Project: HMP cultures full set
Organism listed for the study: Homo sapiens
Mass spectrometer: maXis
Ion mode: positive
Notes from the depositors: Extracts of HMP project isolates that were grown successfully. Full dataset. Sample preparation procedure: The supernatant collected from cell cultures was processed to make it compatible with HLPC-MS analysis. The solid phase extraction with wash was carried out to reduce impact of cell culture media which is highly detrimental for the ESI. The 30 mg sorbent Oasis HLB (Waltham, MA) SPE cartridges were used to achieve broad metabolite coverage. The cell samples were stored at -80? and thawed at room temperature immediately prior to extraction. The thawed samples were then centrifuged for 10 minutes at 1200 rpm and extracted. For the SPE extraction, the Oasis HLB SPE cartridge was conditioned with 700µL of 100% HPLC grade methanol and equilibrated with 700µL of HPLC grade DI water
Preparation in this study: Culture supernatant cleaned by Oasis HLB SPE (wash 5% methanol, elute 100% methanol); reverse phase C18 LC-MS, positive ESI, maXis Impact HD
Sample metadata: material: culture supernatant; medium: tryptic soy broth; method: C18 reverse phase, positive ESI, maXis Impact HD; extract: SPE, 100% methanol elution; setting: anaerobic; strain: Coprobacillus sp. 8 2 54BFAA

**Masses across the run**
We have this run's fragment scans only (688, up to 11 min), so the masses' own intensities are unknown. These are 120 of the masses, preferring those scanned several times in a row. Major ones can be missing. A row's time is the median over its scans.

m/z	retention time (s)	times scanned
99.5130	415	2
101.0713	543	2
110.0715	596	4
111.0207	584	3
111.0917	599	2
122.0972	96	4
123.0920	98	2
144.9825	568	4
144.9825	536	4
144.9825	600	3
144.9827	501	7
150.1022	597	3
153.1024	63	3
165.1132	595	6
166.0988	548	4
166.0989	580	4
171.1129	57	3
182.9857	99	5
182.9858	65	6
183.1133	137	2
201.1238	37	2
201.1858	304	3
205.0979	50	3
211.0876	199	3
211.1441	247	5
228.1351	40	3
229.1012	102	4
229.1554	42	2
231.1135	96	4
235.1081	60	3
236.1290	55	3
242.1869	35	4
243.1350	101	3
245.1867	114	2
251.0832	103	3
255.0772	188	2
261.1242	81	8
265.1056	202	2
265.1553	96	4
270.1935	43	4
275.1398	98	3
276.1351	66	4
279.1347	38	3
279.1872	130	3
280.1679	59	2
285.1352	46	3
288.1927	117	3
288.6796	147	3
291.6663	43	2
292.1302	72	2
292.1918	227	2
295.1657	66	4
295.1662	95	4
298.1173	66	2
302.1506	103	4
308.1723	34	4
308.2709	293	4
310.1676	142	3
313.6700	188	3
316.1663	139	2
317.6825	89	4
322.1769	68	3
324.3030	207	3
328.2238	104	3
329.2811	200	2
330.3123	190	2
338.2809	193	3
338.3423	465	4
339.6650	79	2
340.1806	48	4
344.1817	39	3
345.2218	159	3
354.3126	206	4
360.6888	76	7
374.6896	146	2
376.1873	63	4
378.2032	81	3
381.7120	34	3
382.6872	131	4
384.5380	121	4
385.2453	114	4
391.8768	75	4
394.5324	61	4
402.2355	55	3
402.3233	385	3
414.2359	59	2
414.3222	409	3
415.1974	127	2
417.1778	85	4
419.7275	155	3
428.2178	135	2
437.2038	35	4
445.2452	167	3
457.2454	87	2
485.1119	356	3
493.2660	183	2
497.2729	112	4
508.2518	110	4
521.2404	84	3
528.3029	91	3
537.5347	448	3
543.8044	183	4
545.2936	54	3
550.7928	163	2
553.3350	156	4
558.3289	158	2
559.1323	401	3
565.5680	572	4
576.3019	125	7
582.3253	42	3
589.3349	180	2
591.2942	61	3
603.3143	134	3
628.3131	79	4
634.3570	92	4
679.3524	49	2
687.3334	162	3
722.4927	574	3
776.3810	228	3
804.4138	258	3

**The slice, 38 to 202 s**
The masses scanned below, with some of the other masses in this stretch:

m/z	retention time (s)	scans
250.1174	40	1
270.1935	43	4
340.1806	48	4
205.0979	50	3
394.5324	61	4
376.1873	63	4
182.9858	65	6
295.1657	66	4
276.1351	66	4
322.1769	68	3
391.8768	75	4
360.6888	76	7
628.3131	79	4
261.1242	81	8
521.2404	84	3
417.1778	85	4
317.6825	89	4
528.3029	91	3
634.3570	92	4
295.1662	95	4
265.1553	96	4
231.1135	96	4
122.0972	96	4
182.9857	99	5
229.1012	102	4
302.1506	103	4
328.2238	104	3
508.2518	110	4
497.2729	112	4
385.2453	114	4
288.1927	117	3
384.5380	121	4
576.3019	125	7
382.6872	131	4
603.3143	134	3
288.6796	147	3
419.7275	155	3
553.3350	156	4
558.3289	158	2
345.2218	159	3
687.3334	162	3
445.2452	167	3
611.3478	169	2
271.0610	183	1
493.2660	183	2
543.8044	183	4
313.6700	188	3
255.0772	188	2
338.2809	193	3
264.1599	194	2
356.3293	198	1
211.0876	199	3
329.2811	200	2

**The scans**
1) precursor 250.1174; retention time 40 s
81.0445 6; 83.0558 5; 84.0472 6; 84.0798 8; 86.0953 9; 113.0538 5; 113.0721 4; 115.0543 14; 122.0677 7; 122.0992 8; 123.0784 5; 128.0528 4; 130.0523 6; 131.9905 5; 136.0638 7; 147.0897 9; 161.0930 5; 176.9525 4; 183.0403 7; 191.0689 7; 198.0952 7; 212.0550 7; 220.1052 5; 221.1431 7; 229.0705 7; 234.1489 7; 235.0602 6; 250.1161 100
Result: Ion formula probably C10H17N3NaO3+. Another ion of the same compound would help confirm this.

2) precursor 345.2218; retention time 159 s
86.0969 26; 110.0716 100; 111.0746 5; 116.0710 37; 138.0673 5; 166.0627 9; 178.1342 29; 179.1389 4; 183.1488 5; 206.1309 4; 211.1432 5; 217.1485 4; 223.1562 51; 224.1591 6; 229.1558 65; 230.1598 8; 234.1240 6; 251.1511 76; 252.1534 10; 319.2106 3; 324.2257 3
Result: Reads as magnesium adduct ion (MgC13H34N2O5Na+).

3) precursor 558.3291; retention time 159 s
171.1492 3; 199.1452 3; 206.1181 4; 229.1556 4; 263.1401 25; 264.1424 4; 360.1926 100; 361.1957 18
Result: Likely CC(C)C(N)C(=O)NC(C(=O)N1CCCC1C(=O)N1CCCC1C(=O)NC(Cc1ccccc1)C(=O)O)C(C)C or a close isomer (C29H43N5O6, [M+H]+).
Peak assignments: 360.1926: C19H26N3O4+ | 263.1401: C14H19N2O3+

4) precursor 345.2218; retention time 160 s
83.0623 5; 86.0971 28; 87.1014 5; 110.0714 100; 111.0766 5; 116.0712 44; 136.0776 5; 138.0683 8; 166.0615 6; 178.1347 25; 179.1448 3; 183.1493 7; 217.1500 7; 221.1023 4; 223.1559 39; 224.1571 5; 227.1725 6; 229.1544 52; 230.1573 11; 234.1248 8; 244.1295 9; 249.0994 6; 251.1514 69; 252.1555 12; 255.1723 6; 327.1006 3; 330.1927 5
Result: Reads as magnesium adduct ion (MgC13H34N2O5Na+).

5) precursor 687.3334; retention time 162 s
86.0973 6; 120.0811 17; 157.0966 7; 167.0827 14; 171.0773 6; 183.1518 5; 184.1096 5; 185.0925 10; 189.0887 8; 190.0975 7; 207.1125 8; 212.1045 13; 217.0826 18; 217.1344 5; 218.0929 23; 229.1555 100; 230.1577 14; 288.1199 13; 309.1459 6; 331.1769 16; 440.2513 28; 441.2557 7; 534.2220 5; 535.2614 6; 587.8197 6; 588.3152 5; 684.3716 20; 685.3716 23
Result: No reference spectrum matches. No confident formula. Small ions: 120.0811 C8H10N+, 86.0973 C5H12N+. Commonly read as 120.0811 (phenylalanine immonium), though other structures fit.

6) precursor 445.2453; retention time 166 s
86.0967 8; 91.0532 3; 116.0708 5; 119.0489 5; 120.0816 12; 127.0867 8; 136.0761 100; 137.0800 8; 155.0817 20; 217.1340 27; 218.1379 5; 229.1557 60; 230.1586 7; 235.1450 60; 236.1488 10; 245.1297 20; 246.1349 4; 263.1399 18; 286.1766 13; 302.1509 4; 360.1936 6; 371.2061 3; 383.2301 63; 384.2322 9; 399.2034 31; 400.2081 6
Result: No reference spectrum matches. No confident formula. Neutral losses: C2H6O to 399.2034. Small ions: 136.0761 C8H10NO+, 120.0816 C8H10N+, 116.0708 C5H10NO2+, 86.0967 C5H12N+. Commonly read as 136.0761 (tyrosine immonium), though other structures fit.

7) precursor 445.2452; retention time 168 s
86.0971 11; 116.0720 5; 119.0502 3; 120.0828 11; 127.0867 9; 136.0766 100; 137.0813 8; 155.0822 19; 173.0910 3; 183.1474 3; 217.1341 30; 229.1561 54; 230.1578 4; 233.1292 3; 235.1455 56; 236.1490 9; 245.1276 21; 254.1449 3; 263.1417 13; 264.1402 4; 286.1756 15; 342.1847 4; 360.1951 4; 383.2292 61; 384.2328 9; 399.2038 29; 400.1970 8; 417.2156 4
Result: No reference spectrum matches. No confident formula. Neutral losses: C2H6O to 399.2038. Small ions: 86.0971 C5H12N+.

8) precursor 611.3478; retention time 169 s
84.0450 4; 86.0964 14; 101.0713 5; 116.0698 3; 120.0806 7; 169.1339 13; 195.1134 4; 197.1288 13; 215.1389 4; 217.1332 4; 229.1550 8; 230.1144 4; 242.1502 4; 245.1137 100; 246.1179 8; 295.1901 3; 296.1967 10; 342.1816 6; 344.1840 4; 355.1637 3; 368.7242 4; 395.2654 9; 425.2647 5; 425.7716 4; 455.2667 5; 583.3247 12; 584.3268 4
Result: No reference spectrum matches. No confident formula. Small ions: 169.1339 C9H17N2O+, 120.0806 C8H10N+, 101.0713 C4H9N2O+, 86.0964 C5H12N+.

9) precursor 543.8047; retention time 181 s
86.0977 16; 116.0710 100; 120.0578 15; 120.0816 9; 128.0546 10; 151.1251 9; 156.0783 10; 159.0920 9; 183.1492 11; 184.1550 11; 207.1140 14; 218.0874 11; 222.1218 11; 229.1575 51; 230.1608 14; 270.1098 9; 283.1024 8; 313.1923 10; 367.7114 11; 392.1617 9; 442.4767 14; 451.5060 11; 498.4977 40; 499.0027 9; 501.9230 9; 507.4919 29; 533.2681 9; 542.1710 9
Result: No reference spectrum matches. No confident formula. Small ions: 120.0816 C8H10N+, 116.0710 C5H10NO2+.

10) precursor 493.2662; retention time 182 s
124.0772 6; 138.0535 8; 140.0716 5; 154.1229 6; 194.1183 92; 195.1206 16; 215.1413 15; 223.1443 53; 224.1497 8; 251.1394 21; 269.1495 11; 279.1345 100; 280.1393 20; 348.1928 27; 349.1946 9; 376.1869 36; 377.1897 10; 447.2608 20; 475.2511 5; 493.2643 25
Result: C24H37N4O7+; most likely C24H36N4O7 as [M+H]+. No structure assigned.
Peak assignments: 493.2643: C24H37N4O7+ precursor | 475.2511: C24H35N4O6+ (H2O lost) | 447.2608: C23H35N4O5+ (CH2O2 lost) | 376.1869: C19H26N3O5+ | 279.1345: C14H19N2O4+ | 269.1495: C13H21N2O4+ | 251.1394: C13H19N2O3+ | 223.1443: C12H19N2O2+ | 194.1183: C11H16NO2+ | 154.1229: C9H16NO+

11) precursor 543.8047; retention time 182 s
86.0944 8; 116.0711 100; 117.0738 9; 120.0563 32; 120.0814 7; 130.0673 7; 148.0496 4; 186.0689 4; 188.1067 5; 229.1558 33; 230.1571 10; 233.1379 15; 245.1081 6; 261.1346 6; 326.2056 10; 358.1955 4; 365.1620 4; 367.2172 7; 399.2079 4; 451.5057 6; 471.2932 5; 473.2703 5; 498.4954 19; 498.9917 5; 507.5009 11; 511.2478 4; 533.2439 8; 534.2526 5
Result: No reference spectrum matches. No confident formula. Small ions: 120.0814 C8H10N+, 116.0711 C5H10NO2+.

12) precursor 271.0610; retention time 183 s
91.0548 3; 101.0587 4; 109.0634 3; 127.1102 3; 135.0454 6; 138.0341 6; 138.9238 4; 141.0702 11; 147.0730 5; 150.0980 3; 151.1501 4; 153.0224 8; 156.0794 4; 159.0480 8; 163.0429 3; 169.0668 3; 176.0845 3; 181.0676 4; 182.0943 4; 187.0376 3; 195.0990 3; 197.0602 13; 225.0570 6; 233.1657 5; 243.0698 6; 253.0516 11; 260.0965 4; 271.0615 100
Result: Ion formula probably C15H11O5+.

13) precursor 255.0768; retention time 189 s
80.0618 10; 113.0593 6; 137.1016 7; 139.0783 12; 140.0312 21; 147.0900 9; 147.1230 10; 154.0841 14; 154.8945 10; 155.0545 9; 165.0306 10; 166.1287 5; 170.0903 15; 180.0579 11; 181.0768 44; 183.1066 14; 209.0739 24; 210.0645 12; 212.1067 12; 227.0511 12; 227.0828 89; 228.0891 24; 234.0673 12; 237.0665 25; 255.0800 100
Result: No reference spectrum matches. Ranked ion formulas (unconfirmed): C12H16O4P+ 0.34. Neutral losses: H2O to 237.0665, C2H2O3 to 181.0768.

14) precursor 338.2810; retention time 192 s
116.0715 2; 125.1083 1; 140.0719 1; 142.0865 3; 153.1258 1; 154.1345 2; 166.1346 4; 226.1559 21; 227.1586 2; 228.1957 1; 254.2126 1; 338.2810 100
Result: Ion formula probably C19H36N3O2+.
Peak assignments: 338.2810: C19H36N3O2+ precursor | 226.1559: C11H20N3O2+ | 142.0865: C7H12NO2+ | 116.0715: C5H10NO2+

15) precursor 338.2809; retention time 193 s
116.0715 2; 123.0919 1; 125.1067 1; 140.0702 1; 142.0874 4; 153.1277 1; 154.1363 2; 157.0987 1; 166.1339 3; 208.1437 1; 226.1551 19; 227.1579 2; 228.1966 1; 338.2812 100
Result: Ion formula probably C19H36N3O2+.
Peak assignments: 338.2812: C19H36N3O2+ precursor | 228.1966: C13H26NO2+ | 226.1551: C11H20N3O2+ | 166.1339: C9H16N3+ | 153.1277: C10H17O+ | 125.1067: C7H13N2+

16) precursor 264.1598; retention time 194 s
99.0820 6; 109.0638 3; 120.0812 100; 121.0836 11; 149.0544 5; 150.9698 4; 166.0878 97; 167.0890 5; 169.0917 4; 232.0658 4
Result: Ion formula C15H22NO3+; adduct and structure open. This scan alone may not settle the call.

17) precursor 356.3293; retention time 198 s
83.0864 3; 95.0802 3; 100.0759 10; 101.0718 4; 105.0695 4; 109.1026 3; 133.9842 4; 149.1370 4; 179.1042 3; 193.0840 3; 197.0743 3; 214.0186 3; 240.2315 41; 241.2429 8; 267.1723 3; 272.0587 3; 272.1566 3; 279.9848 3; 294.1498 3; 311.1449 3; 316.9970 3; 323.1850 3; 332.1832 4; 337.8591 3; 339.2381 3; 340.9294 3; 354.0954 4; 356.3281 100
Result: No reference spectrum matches. No confident formula. Small ions: 105.0695 C8H9+, 101.0718 C4H9N2O+, 83.0864 C6H11+.

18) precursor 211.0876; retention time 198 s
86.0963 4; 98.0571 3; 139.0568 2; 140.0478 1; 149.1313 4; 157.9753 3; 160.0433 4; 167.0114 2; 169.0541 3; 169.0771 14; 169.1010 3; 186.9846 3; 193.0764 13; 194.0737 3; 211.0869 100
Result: Ion formula C13H11N2O+; adduct and structure open. This scan alone may not settle the call.

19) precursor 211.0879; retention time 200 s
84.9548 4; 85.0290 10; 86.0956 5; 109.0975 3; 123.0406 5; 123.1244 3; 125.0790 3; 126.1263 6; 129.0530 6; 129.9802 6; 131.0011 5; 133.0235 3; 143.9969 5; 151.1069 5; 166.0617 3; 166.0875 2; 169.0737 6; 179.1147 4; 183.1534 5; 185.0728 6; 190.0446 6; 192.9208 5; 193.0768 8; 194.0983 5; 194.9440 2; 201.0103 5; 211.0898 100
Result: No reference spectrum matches. No confident formula. Neutral losses: H2O to 193.0768. Small ions: 86.0956 C5H12N+. Commonly read as 86.0956 (leucine or isoleucine immonium), though other structures fit.

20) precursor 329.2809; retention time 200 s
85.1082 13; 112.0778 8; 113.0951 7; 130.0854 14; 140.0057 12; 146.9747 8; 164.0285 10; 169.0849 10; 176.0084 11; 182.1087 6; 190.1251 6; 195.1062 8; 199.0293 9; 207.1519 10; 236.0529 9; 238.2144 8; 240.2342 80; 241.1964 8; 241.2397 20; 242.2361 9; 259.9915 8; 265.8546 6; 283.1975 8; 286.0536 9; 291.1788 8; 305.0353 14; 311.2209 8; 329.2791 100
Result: Ion formula probably C18H37N2O3+. This scan alone may not settle the call.

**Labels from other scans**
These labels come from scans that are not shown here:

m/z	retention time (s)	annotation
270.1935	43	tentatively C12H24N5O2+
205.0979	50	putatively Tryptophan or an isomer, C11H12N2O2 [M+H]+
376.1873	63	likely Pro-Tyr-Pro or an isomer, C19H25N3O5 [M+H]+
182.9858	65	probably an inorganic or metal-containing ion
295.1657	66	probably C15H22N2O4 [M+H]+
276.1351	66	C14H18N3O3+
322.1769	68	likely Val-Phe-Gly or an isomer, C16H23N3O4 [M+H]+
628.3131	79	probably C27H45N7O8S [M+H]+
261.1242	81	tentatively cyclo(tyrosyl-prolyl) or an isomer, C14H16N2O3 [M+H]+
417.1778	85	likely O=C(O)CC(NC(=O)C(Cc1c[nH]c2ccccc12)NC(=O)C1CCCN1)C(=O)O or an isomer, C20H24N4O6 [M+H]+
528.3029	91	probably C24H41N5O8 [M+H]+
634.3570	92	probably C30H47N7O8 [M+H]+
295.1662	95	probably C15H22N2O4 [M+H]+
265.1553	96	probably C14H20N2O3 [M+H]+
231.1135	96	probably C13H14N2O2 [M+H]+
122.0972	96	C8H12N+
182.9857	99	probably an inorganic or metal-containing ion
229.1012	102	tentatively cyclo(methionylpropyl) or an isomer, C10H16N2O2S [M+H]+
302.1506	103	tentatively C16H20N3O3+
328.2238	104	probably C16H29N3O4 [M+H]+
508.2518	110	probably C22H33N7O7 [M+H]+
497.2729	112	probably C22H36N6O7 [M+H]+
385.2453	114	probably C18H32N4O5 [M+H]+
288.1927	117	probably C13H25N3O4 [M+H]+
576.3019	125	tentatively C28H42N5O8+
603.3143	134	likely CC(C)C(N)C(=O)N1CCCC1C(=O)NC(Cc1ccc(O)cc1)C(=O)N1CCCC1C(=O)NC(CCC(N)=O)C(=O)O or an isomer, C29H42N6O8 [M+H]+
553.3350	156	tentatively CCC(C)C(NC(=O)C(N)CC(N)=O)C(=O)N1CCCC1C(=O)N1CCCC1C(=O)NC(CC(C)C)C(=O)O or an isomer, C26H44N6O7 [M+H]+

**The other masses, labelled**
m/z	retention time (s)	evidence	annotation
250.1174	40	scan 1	tentatively C10H17N3NaO3+
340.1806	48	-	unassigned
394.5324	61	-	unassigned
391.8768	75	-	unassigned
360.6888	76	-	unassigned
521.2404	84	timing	probably [2M+H]+ of the molecule that gives 261.1242 (tentatively cyclo(tyrosyl-prolyl) or an isomer)
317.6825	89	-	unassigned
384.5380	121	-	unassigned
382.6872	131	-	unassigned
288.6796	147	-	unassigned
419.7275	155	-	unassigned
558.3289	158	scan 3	likely CC(C)C(N)C(=O)NC(C(=O)N1CCCC1C(=O)N1CCCC1C(=O)NC(Cc1ccccc1)C(=O)O)C(C)C or an isomer, C29H43N5O6 [M+H]+
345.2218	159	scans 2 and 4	probably a magnesium adduct ion
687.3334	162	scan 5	unassigned
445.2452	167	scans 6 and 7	unassigned
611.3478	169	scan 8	unassigned
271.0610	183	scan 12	tentatively C15H11O5+
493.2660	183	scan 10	probably C24H36N4O7 [M+H]+
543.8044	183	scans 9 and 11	unassigned
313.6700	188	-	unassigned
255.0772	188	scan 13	unassigned
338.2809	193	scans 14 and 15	tentatively C19H36N3O2+
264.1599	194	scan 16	probably C15H22NO3+
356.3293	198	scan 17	unassigned
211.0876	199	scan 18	probably C13H11N2O+
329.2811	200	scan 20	tentatively C18H37N2O3+

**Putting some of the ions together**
- At 81 s, 2 masses probably come from one molecule, tentatively cyclo(tyrosyl-prolyl) or an isomer (C14H16N2O3): 261.1242 [M+H]+ and 521.2404 [2M+H]+.